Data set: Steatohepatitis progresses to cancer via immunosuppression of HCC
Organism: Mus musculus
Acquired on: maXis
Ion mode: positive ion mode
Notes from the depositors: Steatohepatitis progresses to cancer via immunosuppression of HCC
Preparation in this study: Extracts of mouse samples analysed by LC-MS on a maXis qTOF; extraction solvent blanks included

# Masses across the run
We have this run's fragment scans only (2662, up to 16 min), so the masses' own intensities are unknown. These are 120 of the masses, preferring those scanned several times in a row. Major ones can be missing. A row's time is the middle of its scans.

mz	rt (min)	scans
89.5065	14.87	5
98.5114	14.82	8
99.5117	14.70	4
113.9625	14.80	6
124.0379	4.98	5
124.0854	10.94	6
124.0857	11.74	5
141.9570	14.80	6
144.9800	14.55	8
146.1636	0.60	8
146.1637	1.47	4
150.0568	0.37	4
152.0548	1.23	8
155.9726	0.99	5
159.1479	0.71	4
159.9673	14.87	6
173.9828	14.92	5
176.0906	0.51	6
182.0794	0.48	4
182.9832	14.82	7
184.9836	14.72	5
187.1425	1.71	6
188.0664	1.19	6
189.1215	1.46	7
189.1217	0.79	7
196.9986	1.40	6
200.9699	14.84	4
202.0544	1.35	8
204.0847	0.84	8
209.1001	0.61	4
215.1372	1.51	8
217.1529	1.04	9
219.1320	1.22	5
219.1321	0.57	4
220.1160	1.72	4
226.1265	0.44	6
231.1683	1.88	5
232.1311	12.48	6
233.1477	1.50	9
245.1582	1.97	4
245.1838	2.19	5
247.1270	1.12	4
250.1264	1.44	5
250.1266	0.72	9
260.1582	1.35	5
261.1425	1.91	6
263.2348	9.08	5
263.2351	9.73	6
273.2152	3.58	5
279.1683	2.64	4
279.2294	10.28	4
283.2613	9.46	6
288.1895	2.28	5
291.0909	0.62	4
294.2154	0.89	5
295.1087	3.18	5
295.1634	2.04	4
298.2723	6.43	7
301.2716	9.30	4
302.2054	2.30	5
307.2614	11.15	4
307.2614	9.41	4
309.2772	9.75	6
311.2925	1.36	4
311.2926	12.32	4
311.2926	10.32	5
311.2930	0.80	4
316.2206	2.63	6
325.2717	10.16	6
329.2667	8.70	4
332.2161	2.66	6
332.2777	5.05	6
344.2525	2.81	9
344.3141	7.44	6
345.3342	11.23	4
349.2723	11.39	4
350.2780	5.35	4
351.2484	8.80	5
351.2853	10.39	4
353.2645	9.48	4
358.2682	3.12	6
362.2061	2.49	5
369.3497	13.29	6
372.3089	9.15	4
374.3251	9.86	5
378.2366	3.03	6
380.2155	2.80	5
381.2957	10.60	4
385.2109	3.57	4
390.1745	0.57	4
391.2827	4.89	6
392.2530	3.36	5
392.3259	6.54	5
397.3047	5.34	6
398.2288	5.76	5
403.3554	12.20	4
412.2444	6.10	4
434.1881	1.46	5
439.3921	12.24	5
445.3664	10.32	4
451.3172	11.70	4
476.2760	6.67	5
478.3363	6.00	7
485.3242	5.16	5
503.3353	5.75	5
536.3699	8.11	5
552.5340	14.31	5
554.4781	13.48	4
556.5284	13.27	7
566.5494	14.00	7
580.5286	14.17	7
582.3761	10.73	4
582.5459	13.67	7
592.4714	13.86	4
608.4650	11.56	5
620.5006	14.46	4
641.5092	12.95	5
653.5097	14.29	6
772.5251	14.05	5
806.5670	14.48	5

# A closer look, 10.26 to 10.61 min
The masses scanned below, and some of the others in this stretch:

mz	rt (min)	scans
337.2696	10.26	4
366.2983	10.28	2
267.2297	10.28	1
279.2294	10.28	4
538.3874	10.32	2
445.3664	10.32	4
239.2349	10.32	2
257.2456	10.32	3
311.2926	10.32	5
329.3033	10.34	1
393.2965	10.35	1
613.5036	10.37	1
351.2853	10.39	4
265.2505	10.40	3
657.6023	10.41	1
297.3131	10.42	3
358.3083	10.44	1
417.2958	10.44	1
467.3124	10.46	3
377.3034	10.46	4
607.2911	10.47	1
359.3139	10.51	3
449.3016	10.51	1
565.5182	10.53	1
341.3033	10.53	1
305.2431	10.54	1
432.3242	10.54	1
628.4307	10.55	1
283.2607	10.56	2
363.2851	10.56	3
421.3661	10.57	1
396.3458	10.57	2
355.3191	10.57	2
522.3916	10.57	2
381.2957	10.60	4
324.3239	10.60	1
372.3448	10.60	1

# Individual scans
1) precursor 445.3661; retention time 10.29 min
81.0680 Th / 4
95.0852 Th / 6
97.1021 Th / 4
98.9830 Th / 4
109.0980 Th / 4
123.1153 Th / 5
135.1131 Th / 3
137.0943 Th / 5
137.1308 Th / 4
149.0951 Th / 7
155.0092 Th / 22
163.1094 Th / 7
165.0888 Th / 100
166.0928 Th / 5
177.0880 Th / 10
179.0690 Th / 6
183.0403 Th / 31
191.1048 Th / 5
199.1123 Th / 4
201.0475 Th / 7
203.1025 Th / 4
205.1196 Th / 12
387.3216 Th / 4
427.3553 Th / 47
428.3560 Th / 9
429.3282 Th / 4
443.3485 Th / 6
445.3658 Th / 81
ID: Ion C29H49O3+, likely [M+H]+ of C29H48O3; structure open. Estimated probability 0.78.
Peak formulas, by exact mass: 95.0852 = C7H11+; 123.1153 = C9H15+; 137.0943 = C9H13O+; 137.1308 = C10H17+; 149.0951 = C10H13O+; 163.1094 = C11H15O+; 165.0888 = C10H13O2+; 177.0880 = C11H13O2+; 179.0690 = C10H11O3+; 191.1048 = C12H15O2+; 205.1196 = C13H17O2+; 427.3553 = C29H47O2+ (loss of H2O); 429.3282 = C28H45O3+ (loss of CH4); 445.3658 = precursor

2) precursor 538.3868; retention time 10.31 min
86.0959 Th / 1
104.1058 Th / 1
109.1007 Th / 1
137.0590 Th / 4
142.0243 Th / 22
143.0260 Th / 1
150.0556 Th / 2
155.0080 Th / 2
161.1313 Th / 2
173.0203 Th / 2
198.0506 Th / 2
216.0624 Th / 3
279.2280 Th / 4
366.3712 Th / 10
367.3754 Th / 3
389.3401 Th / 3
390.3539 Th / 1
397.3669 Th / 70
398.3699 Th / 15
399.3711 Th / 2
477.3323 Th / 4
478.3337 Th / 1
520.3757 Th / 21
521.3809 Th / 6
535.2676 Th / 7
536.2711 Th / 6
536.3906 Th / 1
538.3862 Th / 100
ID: [M+H]+ of LPE 22:0, C27H56NO7P (rule-based lipid annotation).
Peak formulas, by exact mass: 137.0590 = C8H9O2+; 142.0243 = C2H9NO4P+; 279.2280 = C18H31O2+; 366.3712 = C24H48NO+; 389.3401 = C26H45O2+; 397.3669 = C25H49O3+; 477.3323 = C25H50O6P+ (loss of C2H7NO); 520.3757 = C27H55NO6P+ (loss of H2O); 538.3862 = precursor

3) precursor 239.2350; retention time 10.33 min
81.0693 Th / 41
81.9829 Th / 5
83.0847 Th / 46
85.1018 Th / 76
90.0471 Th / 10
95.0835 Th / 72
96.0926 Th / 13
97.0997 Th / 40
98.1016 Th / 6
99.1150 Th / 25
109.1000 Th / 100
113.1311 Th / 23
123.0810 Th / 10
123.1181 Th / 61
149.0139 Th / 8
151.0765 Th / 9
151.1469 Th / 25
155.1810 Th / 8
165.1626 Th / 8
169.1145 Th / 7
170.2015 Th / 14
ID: Ion formula C16H31O+; adduct and structure open. Estimated probability 1.00.
Peak formulas, by exact mass: 81.0693 = C6H9+; 83.0847 = C6H11+; 85.1018 = C6H13+; 95.0835 = C7H11+; 97.0997 = C7H13+; 99.1150 = C7H15+; 109.1000 = C8H13+; 113.1311 = C8H17+; 151.1469 = C11H19+ (loss of C5H12O); 165.1626 = C12H21+ (loss of C4H10O)

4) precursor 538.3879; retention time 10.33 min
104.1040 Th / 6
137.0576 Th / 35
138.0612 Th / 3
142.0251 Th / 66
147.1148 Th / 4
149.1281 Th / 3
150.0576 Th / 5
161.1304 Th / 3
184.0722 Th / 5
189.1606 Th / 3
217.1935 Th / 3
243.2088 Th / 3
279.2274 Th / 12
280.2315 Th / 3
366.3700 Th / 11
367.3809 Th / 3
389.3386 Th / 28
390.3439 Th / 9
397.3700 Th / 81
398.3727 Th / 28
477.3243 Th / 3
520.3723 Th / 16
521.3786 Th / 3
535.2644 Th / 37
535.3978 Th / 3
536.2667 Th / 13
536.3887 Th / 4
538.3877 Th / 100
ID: Ion formula C27H57NO7P+; adduct and structure open. Estimated probability 1.00.
Peak formulas, by exact mass: 137.0576 = C8H9O2+; 142.0251 = C2H9NO4P+; 147.1148 = C11H15+; 279.2274 = C18H31O2+; 366.3700 = C24H48NO+; 389.3386 = C26H45O2+; 520.3723 = C27H55NO6P+ (loss of H2O); 538.3877 = precursor

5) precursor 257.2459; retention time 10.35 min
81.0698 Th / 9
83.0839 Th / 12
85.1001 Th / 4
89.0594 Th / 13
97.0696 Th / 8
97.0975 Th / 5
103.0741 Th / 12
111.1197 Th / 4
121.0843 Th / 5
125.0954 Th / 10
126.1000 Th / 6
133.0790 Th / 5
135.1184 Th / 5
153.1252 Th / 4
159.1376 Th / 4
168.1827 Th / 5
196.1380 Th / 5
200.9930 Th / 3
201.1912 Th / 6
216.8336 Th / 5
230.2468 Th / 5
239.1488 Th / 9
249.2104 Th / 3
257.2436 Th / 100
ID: Ion formula C16H33O2+; adduct and structure open.

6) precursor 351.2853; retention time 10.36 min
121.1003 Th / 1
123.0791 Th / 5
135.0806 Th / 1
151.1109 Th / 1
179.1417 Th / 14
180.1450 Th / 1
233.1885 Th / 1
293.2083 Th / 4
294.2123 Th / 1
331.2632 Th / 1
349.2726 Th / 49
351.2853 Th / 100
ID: Ion formula probably C20H40NaO3+. Another ion of the same compound would help confirm this.

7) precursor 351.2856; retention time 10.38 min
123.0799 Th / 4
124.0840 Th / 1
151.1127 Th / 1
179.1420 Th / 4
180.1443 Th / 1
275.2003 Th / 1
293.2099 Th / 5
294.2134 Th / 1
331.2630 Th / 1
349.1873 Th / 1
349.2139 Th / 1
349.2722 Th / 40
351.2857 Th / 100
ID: Ion formula C20H40NaO3+; adduct and structure open. Another ion of the same compound would help confirm this.

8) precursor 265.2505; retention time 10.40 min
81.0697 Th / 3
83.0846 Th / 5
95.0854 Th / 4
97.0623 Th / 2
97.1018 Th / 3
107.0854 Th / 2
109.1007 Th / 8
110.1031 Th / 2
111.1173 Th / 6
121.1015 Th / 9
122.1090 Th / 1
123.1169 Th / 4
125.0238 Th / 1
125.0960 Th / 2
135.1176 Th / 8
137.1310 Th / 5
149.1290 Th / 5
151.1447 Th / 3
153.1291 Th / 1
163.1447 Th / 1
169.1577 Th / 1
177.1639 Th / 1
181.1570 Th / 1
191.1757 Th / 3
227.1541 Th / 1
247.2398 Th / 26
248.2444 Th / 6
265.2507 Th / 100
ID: Ion formula C18H33O+; adduct and structure open. Estimated probability 1.00.
Peak formulas, by exact mass: 81.0697 = C6H9+; 83.0846 = C6H11+; 95.0854 = C7H11+; 97.0623 = C6H9O+; 97.1018 = C7H13+; 107.0854 = C8H11+; 109.1007 = C8H13+; 111.1173 = C8H15+; 121.1015 = C9H13+; 123.1169 = C9H15+; 125.0960 = C8H13O+; 137.1310 = C10H17+; 169.1577 = C11H21O+ (loss of C7H12); 177.1639 = C13H21+ (loss of C5H12O); 181.1570 = C12H21O+ (loss of C6H12); 247.2398 = C18H31+ (loss of H2O); 265.2507 = precursor

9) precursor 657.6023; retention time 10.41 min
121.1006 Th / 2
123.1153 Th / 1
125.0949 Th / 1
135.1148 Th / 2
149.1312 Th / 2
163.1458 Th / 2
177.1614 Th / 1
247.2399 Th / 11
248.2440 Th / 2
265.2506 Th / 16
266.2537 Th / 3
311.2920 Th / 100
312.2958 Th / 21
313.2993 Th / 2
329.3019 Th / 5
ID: Ion formula C40H81O6+; adduct and structure open. Estimated probability 0.99. Class: Fatty Acyls.
Peak formulas, by exact mass: 247.2399 = C18H31+; 265.2506 = C18H33O+; 311.2920 = C20H39O2+; 329.3019 = C20H41O3+

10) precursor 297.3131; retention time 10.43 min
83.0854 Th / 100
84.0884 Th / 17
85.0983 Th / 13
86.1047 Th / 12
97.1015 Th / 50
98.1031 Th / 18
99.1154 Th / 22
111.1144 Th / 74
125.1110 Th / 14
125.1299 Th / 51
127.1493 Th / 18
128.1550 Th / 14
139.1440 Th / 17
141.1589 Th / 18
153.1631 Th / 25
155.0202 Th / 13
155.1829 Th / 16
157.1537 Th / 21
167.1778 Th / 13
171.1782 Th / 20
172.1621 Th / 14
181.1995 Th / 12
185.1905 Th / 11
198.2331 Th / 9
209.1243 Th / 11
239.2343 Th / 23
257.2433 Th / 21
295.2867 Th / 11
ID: Ion formula C20H41O+; adduct and structure open. Estimated probability 0.97.
Structure candidates for C20H40O [M+H]+, most likely first: phytol, CC(=CCO)CCCC(C)CCCC(C)CCCC(C)C 0.26; other 0.74
Peak formulas, by exact mass: 83.0854 = C6H11+; 97.1015 = C7H13+; 99.1154 = C7H15+; 111.1144 = C8H15+; 125.1299 = C9H17+; 153.1631 = C11H21+; 167.1778 = C12H23+; 239.2343 = C16H31O+ (loss of C4H10)

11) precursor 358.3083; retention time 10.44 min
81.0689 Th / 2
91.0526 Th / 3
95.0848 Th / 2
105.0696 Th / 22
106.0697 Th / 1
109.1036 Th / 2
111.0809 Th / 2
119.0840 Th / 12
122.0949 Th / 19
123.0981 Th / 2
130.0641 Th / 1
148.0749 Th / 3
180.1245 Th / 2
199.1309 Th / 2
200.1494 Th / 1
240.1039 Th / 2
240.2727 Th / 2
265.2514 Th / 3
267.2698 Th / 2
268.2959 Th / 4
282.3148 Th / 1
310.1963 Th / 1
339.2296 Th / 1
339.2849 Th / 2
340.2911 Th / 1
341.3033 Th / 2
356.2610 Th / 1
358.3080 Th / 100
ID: Tentatively the lipid FA 16:1 amide of phenethylamine (C24H39NO, [M+H]+). Estimated probability 0.58.
Peak formulas, by exact mass: 81.0689 = C6H9+; 91.0526 = C7H7+; 95.0848 = C7H11+; 105.0696 = C8H9+; 111.0809 = C7H11O+; 119.0840 = C9H11+; 122.0949 = C8H12N+; 130.0641 = C9H8N+; 148.0749 = C9H10NO+; 265.2514 = C18H33O+ (loss of C6H7N); 358.3080 = precursor

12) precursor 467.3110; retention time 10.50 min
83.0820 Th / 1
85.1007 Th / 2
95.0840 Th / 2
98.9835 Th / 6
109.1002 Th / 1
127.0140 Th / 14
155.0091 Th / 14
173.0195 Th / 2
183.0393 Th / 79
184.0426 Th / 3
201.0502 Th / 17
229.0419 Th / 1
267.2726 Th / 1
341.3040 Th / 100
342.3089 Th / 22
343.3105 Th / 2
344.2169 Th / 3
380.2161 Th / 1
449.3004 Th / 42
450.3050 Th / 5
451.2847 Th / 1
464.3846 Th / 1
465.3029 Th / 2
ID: Ion C23H48O7P+, likely [M+H]+ of C23H47O7P; structure open. Estimated probability 0.90.
Structure candidates for C23H47O7P [M+H]+, most likely first: CCCCCCCCCCCCCCCCCC(=O)OCC(O)COP(=O)(O)OCC (in silico) 0.15; CCCCCCCCCCCCCCCCCC(=O)OCC(O)COP(=O)(OC)OC (in silico) 0.06; other 0.79
Peak formulas, by exact mass: 98.9835 = H4O4P+; 127.0140 = C2H8O4P+; 155.0091 = C3H8O5P+; 183.0393 = C5H12O5P+; 201.0502 = C5H14O6P+; 341.3040 = C21H41O3+; 449.3004 = C23H46O6P+ (loss of H2O)

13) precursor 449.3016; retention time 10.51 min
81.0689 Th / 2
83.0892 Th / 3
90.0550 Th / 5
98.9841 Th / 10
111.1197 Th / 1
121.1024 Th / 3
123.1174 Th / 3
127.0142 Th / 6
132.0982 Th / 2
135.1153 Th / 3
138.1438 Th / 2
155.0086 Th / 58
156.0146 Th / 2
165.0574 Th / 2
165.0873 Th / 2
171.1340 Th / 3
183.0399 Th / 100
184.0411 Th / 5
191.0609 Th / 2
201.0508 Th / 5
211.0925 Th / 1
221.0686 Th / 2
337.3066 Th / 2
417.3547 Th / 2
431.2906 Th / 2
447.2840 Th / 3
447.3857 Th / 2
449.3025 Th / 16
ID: Comes out with scan 12, and together they fit one molecule, C23H47O7P, as [M+H]+ there and [M+H-H2O]+ here. So this ion is probably C23H46O6P+.
Peak formulas, by exact mass: 98.9841 = H4O4P+; 127.0142 = C2H8O4P+; 155.0086 = C3H8O5P+; 183.0399 = C5H12O5P+; 449.3025 = precursor

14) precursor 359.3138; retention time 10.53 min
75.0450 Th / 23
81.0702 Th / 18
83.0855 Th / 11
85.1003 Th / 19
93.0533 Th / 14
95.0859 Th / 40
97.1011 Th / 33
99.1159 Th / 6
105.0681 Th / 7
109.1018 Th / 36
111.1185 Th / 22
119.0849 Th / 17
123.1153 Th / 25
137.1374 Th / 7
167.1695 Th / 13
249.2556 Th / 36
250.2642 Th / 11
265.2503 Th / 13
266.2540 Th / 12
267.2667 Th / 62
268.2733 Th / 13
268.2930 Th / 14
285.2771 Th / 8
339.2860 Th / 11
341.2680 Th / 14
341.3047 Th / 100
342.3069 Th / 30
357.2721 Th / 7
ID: Ion formula C21H43O4+; adduct and structure open. Estimated probability 1.00.
Peak formulas, by exact mass: 75.0450 = C3H7O2+; 81.0702 = C6H9+; 83.0855 = C6H11+; 85.1003 = C6H13+; 93.0533 = C3H9O3+; 95.0859 = C7H11+; 97.1011 = C7H13+; 99.1159 = C7H15+; 105.0681 = C8H9+; 109.1018 = C8H13+; 119.0849 = C9H11+; 123.1153 = C9H15+; 249.2556 = C18H33+; 265.2503 = C18H33O+; 267.2667 = C18H35O+ (loss of C3H8O3); 285.2771 = C18H37O2+ (loss of C3H6O2); 341.3047 = C21H41O3+ (loss of H2O)

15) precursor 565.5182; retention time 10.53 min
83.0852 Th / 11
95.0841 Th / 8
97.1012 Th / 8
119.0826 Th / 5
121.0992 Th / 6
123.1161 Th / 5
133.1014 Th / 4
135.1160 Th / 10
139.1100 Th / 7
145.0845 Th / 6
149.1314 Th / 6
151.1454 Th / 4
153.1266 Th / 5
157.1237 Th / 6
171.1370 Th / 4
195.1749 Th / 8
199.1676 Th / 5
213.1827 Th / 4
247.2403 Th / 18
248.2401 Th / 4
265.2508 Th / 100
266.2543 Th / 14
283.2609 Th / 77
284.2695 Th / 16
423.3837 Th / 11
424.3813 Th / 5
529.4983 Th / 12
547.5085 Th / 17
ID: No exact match. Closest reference: DG 36:2 ([M+H]+ 621.5453), shifted by -56.0262 (-C3H4O). So [M+H]+ of C36H68O4. Treat the relationship as a lead only.
Peak formulas, by exact mass: 83.0852 = C6H11+; 95.0841 = C7H11+; 97.1012 = C7H13+; 121.0992 = C9H13+; 123.1161 = C9H15+; 135.1160 = C10H15+; 139.1100 = C9H15O+; 149.1314 = C11H17+; 151.1454 = C11H19+; 153.1266 = C10H17O+; 171.1370 = C10H19O2+; 195.1749 = C13H23O+; 199.1676 = C12H23O2+; 213.1827 = C13H25O2+; 247.2403 = C18H31+; 265.2508 = C18H33O+; 283.2609 = C18H35O2+; 529.4983 = C36H65O2+ (loss of 2 H2O); 547.5085 = C36H67O3+ (loss of H2O)

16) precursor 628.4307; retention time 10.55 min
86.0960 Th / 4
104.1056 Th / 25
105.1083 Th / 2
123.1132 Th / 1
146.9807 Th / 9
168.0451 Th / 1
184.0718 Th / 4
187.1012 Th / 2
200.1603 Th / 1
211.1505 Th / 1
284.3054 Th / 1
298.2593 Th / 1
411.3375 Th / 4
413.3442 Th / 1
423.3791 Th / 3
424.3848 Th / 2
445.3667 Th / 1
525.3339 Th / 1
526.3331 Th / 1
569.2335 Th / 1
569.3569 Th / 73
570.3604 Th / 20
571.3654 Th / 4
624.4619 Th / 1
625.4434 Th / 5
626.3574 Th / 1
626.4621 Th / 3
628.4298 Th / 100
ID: Likely the lipid LPC 24:1 (C32H64NO7P, [M+Na]+). Estimated probability 0.83.
Peak formulas, by exact mass: 86.0960 = C5H12N+; 104.1056 = C5H14NO+; 146.9807 = C2H5NaO4P+; 569.3569 = C29H55NaO7P+ (loss of C3H9N); 628.4298 = precursor

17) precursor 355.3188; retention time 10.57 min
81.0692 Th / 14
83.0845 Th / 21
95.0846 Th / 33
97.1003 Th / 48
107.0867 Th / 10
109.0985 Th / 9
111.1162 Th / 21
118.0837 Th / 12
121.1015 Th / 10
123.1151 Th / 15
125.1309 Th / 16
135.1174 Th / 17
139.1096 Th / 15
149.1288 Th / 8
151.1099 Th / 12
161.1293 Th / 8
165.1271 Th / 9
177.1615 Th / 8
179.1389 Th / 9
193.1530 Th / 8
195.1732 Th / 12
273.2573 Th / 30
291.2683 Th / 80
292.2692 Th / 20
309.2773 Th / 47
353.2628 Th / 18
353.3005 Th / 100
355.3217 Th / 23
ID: Ion formula C22H43O3+; adduct and structure open. Estimated probability 1.00.
Peak formulas, by exact mass: 81.0692 = C6H9+; 83.0845 = C6H11+; 95.0846 = C7H11+; 97.1003 = C7H13+; 109.0985 = C8H13+; 111.1162 = C8H15+; 121.1015 = C9H13+; 123.1151 = C9H15+; 125.1309 = C9H17+; 135.1174 = C10H15+; 139.1096 = C9H15O+; 151.1099 = C10H15O+; 165.1271 = C11H17O+; 177.1615 = C13H21+; 195.1732 = C13H23O+; 273.2573 = C20H33+; 291.2683 = C20H35O+; 309.2773 = C20H37O2+ (loss of C2H6O); 355.3217 = precursor

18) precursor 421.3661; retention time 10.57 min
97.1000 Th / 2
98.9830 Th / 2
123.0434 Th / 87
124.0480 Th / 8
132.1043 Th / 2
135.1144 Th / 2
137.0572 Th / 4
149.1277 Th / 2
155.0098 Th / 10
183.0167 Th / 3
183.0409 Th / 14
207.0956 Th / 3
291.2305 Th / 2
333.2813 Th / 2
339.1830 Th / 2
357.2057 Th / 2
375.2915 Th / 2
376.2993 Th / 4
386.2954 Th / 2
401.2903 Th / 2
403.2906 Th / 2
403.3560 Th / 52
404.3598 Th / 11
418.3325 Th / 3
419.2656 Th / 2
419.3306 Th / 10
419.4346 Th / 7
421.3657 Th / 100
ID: Ion C27H49O3+, likely [M+H]+ of C27H48O3; structure open. Estimated probability 0.95.
Peak formulas, by exact mass: 123.0434 = C7H7O2+; 137.0572 = C8H9O2+; 403.3560 = C27H47O2+ (loss of H2O); 421.3657 = precursor

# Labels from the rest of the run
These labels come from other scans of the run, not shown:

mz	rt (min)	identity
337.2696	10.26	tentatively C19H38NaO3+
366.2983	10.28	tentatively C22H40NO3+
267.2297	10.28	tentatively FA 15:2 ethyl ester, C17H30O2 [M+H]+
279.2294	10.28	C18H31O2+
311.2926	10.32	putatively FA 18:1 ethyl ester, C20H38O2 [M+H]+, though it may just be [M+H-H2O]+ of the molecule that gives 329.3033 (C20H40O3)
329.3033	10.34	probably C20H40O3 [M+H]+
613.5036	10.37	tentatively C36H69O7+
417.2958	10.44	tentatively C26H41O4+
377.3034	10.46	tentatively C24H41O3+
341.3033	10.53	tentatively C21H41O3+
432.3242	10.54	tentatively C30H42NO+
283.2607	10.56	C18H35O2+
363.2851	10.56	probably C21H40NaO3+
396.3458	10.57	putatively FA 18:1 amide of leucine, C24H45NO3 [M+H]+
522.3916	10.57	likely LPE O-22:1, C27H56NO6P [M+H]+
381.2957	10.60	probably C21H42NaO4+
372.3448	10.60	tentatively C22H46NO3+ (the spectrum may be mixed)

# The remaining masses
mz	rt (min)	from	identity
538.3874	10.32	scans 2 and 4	LPE 22:0, C27H56NO7P [M+H]+
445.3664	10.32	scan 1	probably C29H48O3 [M+H]+
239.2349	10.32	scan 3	C16H31O+
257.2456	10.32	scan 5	probably C16H33O2+
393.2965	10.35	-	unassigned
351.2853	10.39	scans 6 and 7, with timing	probably [M+Na]+ of the molecule that gives 329.3033 (C20H40O3)
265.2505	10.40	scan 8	C18H33O+
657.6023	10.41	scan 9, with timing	probably [2M+H]+ of the molecule that gives 329.3033 (C20H40O3)
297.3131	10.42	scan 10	C20H41O+
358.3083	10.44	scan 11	tentatively FA 16:1 amide of phenethylamine, C24H39NO [M+H]+
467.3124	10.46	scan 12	probably C23H47O7P [M+H]+
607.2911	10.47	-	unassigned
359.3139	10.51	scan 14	C21H43O4+
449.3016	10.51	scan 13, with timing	probably [M+H-H2O]+ of the molecule that gives 467.3124 (C23H47O7P)
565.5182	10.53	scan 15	probably C36H68O4 [M+H]+
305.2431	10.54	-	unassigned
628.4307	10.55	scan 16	likely LPC 24:1, C32H64NO7P [M+Na]+
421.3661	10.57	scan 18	probably C27H48O3 [M+H]+
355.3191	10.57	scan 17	C22H43O3+
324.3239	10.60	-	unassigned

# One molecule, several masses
- At 10.34 min, 3 masses probably come from one molecule, C20H40O3: 329.3033 [M+H]+, 351.2853 [M+Na]+ and 657.6023 [2M+H]+.
- At 10.46 min, 2 masses probably come from one molecule, C23H47O7P: 467.3124 [M+H]+ and 449.3016 [M+H-H2O]+.